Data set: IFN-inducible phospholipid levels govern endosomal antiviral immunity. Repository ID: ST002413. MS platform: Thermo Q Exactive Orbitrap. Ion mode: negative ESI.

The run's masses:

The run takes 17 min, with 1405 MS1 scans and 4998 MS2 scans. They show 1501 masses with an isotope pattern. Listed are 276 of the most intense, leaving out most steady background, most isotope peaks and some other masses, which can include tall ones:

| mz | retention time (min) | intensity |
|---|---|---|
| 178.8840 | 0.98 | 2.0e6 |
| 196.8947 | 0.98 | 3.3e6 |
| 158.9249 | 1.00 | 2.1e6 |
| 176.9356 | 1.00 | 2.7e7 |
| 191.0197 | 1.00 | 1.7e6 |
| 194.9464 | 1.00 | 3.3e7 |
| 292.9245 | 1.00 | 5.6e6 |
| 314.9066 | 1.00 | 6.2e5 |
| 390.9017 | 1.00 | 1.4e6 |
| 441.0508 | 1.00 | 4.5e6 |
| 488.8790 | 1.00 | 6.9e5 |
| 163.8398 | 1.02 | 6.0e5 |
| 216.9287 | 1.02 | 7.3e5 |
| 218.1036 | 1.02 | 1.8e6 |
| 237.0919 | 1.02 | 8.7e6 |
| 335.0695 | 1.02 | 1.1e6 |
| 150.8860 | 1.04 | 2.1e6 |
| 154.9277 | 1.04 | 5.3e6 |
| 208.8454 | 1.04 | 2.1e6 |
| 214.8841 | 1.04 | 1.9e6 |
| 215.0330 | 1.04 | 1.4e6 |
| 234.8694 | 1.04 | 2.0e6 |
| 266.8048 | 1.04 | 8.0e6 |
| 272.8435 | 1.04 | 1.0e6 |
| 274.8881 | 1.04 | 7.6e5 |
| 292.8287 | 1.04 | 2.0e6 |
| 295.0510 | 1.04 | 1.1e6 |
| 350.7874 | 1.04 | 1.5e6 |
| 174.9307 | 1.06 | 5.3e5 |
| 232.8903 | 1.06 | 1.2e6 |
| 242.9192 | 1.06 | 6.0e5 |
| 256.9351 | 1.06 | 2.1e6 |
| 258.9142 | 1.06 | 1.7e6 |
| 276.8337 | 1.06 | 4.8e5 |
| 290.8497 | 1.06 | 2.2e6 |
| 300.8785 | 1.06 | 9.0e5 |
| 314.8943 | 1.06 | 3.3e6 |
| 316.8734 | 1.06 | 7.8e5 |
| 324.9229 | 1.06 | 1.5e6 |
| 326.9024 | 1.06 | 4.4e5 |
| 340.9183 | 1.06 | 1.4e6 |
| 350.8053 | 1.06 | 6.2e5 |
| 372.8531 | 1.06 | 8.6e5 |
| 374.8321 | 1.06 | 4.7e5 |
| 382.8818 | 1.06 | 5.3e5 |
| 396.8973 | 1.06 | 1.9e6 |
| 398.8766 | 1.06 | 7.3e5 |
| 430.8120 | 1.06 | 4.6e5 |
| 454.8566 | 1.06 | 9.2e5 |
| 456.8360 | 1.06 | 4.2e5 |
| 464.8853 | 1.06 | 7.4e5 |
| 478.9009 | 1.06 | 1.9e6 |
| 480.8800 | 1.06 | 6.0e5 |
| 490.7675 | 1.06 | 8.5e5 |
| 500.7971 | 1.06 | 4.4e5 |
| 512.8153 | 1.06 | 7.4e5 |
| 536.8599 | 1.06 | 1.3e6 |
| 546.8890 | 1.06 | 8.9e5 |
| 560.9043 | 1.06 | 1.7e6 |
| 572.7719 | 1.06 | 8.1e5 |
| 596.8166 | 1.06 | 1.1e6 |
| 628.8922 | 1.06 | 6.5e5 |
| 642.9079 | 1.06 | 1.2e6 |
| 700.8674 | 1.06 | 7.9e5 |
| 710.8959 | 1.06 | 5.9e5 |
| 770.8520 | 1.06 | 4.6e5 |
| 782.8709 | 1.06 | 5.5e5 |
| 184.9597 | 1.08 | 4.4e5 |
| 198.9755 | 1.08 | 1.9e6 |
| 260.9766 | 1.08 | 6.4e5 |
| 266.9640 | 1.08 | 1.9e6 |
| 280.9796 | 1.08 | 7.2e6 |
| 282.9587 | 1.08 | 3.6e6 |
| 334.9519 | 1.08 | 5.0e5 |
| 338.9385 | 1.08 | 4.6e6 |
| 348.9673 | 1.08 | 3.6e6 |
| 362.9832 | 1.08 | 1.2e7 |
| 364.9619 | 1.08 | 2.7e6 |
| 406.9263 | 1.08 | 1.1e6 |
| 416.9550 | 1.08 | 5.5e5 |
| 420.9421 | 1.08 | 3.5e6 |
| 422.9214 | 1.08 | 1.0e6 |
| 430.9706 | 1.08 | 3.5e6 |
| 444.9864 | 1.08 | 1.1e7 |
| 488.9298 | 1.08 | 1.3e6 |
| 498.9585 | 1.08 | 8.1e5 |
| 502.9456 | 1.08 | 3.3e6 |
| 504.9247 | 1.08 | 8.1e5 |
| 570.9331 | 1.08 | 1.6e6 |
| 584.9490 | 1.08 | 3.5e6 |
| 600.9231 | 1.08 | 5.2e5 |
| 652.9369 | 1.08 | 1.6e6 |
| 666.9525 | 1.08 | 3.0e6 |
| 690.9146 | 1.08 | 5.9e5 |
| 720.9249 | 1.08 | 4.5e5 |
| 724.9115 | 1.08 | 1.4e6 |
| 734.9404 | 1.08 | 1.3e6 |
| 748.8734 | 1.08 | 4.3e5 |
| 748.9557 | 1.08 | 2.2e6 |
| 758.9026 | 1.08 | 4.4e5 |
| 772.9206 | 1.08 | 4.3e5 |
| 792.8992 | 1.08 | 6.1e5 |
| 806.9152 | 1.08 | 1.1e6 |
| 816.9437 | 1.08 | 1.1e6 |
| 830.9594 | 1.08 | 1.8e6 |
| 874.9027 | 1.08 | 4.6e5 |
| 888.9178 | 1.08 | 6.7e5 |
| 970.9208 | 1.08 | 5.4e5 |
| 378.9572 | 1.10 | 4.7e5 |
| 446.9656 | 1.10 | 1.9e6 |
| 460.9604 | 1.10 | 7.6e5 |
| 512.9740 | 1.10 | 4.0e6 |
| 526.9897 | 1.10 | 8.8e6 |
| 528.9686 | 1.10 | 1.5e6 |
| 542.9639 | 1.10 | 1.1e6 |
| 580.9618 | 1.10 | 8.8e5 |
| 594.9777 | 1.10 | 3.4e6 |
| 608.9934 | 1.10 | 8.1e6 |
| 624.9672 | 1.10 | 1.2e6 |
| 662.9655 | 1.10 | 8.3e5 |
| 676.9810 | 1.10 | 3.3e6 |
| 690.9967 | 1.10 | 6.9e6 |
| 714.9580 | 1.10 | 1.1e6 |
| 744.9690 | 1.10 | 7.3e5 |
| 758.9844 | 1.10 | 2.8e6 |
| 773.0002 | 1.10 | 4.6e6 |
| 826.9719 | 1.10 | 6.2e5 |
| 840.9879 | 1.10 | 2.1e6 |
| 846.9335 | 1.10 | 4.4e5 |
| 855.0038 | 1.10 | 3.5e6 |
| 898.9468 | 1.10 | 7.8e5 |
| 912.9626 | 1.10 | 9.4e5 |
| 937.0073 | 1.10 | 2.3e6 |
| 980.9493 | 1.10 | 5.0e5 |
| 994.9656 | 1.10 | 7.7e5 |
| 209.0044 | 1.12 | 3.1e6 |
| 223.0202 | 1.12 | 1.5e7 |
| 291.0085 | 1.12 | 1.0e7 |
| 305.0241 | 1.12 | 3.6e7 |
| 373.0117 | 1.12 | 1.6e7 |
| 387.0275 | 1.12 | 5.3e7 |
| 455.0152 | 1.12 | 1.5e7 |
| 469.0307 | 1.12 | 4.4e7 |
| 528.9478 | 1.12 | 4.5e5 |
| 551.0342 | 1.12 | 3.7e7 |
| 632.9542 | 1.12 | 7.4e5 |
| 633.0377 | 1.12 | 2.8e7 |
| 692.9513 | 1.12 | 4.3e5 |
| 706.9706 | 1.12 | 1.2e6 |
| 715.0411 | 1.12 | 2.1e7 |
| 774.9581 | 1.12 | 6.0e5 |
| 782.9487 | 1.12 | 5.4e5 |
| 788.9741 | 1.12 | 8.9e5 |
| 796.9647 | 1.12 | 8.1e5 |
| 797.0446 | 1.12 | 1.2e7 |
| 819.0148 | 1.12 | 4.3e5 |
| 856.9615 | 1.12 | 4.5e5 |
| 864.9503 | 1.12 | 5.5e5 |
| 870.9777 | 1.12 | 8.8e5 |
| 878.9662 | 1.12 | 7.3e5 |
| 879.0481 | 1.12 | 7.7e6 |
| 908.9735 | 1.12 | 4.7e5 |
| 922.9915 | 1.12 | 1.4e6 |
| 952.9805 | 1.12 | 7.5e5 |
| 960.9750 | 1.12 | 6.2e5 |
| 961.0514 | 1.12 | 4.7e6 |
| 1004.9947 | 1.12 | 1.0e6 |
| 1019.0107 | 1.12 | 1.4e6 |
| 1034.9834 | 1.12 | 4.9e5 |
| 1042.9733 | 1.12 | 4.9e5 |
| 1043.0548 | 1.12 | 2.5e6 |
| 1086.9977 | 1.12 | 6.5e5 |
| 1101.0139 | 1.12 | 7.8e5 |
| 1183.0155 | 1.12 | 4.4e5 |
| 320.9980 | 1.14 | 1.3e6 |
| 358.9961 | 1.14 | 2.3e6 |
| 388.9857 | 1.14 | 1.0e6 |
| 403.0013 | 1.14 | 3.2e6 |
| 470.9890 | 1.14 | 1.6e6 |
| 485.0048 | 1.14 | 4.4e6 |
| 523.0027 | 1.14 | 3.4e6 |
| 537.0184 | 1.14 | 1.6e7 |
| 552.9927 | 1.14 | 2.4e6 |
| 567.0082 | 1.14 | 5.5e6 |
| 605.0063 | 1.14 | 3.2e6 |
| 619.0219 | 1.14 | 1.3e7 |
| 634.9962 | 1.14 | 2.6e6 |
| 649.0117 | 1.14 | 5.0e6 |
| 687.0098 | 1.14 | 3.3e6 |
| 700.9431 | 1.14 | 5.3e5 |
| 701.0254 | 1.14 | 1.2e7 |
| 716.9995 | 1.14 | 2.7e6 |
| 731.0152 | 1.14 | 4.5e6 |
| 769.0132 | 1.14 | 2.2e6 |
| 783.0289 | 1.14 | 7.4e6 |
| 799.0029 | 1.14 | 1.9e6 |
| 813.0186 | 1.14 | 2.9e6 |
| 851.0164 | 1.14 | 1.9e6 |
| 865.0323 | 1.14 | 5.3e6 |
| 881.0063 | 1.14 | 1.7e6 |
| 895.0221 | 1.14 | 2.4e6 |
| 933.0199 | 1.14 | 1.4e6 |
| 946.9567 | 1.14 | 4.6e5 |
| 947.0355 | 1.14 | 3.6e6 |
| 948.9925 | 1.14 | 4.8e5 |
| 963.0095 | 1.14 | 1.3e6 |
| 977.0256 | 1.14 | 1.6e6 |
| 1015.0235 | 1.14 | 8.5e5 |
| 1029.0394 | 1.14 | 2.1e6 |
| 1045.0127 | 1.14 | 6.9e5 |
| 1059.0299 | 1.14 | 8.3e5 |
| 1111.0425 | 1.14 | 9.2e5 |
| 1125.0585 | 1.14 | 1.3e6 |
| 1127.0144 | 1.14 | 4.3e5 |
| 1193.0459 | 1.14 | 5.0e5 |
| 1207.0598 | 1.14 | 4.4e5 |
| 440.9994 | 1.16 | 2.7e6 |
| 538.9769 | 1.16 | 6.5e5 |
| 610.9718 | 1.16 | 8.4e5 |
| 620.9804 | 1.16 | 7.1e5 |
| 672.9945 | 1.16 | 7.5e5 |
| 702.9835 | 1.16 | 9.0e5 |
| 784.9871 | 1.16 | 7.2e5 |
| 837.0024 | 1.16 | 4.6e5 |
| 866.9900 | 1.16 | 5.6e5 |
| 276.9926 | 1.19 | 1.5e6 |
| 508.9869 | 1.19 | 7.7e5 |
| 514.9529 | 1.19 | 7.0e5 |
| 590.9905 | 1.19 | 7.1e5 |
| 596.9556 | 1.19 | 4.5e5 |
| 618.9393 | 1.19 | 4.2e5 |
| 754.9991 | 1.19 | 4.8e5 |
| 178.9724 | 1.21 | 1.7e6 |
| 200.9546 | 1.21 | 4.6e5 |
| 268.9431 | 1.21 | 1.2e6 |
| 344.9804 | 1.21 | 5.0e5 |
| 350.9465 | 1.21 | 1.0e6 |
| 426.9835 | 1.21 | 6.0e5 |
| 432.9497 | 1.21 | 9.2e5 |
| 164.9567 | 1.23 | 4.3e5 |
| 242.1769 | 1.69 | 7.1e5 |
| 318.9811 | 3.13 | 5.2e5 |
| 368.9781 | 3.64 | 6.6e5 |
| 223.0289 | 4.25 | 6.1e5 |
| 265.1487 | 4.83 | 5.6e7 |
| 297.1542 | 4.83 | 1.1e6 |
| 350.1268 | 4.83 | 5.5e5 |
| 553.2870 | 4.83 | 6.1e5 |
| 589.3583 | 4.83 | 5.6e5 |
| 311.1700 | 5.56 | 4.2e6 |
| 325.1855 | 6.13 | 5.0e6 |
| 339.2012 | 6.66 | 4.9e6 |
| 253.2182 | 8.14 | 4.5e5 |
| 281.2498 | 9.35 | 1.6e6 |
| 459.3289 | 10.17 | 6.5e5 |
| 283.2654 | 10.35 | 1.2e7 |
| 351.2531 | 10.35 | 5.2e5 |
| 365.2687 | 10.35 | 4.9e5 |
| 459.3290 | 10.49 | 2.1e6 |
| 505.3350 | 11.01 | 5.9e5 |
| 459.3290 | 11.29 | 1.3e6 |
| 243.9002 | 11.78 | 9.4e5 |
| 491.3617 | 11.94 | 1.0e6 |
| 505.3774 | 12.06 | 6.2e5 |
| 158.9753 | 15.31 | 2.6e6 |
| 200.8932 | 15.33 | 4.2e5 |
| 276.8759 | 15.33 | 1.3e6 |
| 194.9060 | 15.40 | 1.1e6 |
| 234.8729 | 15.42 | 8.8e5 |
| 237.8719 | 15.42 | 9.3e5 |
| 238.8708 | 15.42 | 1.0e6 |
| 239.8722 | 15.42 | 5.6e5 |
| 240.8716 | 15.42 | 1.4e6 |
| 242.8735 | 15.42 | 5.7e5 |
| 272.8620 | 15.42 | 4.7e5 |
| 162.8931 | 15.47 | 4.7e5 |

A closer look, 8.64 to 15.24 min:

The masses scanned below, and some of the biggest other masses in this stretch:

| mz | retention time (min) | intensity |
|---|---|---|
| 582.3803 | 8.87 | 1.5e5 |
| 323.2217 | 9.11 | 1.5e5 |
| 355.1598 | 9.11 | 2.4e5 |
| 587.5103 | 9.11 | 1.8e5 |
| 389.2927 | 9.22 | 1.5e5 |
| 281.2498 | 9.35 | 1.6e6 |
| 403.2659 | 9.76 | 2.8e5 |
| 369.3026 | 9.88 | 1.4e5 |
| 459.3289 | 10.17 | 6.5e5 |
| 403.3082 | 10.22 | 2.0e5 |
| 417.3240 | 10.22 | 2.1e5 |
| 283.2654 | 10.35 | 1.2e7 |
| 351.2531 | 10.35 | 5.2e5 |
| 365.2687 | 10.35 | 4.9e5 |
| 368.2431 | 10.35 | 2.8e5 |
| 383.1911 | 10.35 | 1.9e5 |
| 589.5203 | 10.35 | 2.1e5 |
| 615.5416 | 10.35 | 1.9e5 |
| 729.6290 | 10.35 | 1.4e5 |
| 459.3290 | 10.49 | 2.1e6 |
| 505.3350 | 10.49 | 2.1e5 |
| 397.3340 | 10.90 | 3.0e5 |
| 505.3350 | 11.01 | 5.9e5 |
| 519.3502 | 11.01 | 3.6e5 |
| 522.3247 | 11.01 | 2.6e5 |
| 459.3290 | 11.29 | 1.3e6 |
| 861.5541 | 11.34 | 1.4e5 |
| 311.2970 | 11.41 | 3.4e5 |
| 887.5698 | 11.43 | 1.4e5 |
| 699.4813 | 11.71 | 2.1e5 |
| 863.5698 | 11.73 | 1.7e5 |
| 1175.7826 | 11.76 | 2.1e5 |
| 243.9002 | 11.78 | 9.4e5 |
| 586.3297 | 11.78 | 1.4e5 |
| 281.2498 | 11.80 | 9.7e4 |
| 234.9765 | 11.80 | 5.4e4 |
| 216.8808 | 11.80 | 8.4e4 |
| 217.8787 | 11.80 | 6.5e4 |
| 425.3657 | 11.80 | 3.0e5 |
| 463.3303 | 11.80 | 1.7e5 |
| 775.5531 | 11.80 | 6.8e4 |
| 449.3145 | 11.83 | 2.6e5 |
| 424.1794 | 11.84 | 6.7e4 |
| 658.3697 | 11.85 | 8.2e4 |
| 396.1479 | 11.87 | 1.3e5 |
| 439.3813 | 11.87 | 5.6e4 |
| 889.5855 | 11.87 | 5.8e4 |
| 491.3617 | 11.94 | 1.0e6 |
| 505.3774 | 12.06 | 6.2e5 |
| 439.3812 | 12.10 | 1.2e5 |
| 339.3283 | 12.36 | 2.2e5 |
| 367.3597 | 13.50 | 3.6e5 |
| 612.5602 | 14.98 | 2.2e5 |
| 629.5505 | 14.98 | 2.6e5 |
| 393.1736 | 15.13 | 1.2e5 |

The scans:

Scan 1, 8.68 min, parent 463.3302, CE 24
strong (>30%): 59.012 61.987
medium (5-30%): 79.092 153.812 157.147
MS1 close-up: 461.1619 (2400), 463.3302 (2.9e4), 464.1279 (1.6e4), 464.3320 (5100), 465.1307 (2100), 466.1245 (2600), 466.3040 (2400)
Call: Tentative formulas, best first: C25H43N4O4- 0.10.

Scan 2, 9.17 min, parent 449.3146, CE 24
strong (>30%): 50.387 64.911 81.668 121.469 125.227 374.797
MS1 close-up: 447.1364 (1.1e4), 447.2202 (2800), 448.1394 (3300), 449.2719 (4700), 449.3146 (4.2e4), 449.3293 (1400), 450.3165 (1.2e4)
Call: Tentative composition C23H45O8-. This ion alone may not settle the call. Some main peaks are unassigned, so the spectrum may be mixed.

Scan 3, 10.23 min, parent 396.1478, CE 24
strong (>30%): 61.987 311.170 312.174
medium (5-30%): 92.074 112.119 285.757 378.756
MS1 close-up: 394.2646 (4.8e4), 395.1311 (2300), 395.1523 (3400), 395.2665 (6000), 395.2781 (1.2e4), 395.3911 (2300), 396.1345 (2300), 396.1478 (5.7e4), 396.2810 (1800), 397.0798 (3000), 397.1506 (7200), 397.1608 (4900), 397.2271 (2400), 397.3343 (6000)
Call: Tentative composition C22H22NO6-. May be an in-source fragment. Some main peaks are unassigned, so the spectrum may be mixed.

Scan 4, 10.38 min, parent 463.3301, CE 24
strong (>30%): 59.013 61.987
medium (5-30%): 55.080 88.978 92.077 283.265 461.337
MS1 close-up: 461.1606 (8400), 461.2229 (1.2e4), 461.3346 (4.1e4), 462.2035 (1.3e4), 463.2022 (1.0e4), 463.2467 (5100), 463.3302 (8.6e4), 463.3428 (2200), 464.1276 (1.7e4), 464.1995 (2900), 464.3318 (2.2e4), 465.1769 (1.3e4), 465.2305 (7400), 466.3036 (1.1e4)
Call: Mass differences fit C6H12O6 to 283.265.

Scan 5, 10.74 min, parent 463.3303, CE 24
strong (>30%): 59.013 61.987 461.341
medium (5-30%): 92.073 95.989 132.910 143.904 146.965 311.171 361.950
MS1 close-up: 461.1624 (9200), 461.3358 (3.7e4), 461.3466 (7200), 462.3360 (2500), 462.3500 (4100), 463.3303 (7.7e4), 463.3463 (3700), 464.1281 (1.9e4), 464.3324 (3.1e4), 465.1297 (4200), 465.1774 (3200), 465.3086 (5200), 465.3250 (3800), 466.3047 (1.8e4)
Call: No confident match or formula.

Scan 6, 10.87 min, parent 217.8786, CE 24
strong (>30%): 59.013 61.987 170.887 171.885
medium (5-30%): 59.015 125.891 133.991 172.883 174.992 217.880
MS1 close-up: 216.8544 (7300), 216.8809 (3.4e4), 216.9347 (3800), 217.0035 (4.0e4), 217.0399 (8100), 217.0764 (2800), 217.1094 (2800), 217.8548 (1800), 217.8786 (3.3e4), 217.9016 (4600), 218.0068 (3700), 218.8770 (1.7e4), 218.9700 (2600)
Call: Likely inorganic or metal-containing ion. Confidence 0.80.

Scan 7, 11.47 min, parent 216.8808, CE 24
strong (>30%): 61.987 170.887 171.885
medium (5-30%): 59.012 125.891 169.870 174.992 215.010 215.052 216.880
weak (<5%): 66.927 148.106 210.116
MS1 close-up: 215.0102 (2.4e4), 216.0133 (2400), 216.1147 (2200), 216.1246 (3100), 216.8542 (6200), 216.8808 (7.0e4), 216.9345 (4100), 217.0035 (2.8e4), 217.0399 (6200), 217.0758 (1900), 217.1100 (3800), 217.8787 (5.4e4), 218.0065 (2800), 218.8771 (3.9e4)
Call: Likely inorganic or metal-containing ion. Confidence 0.80.

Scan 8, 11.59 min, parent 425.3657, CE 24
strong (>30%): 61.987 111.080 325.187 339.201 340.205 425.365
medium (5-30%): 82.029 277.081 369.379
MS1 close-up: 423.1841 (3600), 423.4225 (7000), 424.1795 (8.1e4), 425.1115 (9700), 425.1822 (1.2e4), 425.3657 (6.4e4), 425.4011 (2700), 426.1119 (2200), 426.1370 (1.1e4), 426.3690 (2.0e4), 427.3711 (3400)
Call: Tentative composition C26H49O4-. A better scan would help confirm this. Some main peaks are unassigned, so the spectrum may be mixed.

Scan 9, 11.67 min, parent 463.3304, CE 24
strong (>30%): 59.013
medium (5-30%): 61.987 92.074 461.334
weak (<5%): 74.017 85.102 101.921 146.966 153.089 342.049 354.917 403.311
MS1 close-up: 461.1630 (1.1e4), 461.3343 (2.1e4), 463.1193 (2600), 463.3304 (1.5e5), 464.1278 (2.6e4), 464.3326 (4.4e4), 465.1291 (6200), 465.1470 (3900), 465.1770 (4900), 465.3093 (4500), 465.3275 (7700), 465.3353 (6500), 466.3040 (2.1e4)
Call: Tentative formulas, best first: C25H43N4O4- 0.08.

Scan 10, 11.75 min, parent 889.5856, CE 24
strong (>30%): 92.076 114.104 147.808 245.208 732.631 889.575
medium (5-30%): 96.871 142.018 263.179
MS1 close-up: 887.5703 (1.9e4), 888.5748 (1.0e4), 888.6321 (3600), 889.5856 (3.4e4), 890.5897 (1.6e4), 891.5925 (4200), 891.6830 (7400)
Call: Ion C47H86O13P-, likely [M-H]- of C47H87O13P; structure open. Confidence 0.90. Class: Glycerophospholipids. A better scan would help confirm this.

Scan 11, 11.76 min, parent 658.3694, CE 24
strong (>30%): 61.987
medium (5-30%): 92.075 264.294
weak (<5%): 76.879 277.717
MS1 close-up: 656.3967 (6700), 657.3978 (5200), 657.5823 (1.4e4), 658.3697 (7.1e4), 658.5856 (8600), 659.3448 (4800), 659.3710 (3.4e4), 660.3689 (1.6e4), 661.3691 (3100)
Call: Tentative formulas, best first: C33H57NO10P- 0.28.

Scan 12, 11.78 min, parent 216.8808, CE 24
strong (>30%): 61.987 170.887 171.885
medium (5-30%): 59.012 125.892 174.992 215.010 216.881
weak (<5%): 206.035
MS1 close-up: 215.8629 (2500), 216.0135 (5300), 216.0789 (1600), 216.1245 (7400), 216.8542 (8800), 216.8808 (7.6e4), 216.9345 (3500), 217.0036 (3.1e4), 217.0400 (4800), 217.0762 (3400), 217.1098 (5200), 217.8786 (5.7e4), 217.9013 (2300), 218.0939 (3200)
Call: Likely inorganic or metal-containing ion. Confidence 0.80.

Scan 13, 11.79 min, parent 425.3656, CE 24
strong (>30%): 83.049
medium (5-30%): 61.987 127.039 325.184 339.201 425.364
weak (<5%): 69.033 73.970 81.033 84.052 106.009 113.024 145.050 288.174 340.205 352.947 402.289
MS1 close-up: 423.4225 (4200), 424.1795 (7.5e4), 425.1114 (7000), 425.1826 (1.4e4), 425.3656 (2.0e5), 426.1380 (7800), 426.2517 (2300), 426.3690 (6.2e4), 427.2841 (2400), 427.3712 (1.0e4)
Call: Ion C26H49O4-, likely [M-H]- of C26H50O4; structure open. A better scan would help confirm this. Confidence 0.75.
Fragment ions:
- m/z 81.033 C5H5O-
- m/z 83.049 C5H7O-
- m/z 113.024 C5H5O3-
- m/z 127.039 C6H7O3-
- m/z 425.364 C26H49O4- (precursor)

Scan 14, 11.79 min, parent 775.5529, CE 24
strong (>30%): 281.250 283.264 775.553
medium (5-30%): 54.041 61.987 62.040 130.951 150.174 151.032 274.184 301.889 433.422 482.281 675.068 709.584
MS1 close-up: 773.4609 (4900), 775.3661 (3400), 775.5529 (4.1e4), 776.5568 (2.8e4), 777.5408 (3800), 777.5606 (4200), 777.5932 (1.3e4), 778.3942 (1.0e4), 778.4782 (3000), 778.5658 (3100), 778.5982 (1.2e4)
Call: Tentative composition C42H80O10P-.

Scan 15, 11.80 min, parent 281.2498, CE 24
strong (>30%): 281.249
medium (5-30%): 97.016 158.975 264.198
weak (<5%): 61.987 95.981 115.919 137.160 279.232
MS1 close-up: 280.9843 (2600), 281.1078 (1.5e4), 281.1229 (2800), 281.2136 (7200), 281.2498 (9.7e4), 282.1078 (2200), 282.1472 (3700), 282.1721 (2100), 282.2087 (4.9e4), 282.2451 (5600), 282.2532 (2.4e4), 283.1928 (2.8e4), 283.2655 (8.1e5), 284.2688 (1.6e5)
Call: Tentative composition C18H33O2-. May be an in-source fragment.

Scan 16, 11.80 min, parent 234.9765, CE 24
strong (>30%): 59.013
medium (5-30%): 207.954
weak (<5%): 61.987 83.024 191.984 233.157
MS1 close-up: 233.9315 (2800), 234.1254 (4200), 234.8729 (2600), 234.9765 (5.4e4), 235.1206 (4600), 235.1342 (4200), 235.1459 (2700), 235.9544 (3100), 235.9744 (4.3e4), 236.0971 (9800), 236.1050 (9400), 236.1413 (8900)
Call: Tentative formulas, best first: C6H4ClN2O6- 0.47; C4H9ClO7P- 0.11.

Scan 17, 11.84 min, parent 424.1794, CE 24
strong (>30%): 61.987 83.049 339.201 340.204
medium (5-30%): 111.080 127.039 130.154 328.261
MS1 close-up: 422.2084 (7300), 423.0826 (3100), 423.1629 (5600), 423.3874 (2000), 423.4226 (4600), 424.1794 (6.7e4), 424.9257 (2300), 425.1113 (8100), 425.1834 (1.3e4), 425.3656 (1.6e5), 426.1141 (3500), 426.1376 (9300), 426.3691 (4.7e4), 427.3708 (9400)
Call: Tentative formulas, best first: C23H27N3O3P- 0.11.

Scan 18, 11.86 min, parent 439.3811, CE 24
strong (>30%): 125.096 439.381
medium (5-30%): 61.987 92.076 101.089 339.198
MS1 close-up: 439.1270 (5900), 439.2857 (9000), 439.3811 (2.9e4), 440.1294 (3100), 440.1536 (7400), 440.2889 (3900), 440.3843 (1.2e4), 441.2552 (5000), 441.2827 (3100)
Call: Tentative formulas, best first: C27H51O4- 0.21.

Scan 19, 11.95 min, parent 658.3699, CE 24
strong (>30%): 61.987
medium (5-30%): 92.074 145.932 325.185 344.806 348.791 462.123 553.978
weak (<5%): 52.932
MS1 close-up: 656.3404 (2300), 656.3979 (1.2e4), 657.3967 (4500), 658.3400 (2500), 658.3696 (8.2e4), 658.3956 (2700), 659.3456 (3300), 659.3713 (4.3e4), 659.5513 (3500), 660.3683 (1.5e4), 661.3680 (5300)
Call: Tentative formulas, best first: C33H58NO8P2- 0.13.

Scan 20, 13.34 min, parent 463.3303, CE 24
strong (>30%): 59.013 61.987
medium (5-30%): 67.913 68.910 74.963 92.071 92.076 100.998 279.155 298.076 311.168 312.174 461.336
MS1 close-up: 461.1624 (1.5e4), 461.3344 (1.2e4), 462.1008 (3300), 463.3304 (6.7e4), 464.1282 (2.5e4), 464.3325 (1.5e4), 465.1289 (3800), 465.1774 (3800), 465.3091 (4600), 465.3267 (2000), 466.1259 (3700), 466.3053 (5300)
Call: Not annotated.

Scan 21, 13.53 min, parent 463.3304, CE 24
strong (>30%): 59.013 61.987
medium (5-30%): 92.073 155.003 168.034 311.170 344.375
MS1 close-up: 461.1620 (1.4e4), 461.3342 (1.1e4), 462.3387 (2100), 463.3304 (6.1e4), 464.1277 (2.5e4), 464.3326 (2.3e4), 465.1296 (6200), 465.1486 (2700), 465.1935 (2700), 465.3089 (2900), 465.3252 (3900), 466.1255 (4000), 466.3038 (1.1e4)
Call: No annotation.

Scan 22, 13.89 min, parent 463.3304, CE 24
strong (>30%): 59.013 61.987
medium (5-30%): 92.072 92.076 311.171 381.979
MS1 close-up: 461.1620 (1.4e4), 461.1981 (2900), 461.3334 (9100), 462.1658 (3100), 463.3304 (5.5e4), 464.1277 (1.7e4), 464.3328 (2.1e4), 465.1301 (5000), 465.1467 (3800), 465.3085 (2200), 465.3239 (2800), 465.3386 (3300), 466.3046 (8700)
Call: No confident match or formula.

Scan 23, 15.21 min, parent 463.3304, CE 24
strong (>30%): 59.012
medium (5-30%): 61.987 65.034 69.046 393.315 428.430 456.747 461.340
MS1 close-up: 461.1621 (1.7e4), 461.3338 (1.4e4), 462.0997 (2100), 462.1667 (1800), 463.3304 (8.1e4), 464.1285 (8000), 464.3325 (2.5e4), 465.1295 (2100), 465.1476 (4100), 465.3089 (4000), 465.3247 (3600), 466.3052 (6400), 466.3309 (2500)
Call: Not annotated.

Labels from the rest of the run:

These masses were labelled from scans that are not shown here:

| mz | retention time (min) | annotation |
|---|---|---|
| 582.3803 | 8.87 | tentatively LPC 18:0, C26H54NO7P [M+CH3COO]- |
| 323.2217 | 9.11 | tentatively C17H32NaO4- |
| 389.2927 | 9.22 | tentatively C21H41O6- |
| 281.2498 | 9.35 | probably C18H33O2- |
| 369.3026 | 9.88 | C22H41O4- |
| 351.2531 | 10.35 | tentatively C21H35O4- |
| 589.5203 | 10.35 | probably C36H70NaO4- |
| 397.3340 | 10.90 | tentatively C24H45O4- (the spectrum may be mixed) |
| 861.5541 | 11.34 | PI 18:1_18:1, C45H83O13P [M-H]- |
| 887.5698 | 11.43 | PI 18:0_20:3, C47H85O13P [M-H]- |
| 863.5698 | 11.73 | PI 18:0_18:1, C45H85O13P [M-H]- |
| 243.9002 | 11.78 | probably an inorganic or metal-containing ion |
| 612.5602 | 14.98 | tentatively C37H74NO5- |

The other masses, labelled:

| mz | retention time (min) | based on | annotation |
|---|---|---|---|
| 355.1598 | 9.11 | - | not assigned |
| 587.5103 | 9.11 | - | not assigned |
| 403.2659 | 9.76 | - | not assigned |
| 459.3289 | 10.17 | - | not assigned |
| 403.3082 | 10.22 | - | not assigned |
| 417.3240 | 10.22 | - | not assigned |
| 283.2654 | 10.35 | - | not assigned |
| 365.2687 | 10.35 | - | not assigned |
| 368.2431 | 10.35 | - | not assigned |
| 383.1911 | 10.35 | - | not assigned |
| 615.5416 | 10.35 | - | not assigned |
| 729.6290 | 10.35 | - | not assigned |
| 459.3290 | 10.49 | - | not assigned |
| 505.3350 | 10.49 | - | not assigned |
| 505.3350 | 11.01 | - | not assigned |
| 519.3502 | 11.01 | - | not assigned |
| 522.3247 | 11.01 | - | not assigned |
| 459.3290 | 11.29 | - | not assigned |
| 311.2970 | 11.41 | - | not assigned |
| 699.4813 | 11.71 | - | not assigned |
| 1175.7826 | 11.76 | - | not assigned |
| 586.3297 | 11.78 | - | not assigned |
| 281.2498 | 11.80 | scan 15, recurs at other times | tentatively C18H33O2- (perhaps background, or a peak's tail) |
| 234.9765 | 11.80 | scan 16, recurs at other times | not assigned (perhaps background, or a peak's tail) |
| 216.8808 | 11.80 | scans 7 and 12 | probably an inorganic or metal-containing ion |
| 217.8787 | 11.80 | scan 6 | probably an inorganic or metal-containing ion |
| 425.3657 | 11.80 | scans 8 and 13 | probably C26H50O4 [M-H]- |
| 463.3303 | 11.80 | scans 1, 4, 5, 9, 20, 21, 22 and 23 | not assigned |
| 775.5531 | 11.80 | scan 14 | tentatively C42H80O10P- |
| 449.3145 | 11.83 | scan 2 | tentatively C23H45O8- (the spectrum may be mixed) |
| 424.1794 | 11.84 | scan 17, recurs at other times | not assigned (perhaps background, or a peak's tail) |
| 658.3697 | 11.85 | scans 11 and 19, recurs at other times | not assigned (perhaps background, or a peak's tail) |
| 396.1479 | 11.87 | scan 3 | tentatively C22H22NO6- (the spectrum may be mixed) |
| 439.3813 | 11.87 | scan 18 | not assigned |
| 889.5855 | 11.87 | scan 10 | probably C47H87O13P [M-H]- |
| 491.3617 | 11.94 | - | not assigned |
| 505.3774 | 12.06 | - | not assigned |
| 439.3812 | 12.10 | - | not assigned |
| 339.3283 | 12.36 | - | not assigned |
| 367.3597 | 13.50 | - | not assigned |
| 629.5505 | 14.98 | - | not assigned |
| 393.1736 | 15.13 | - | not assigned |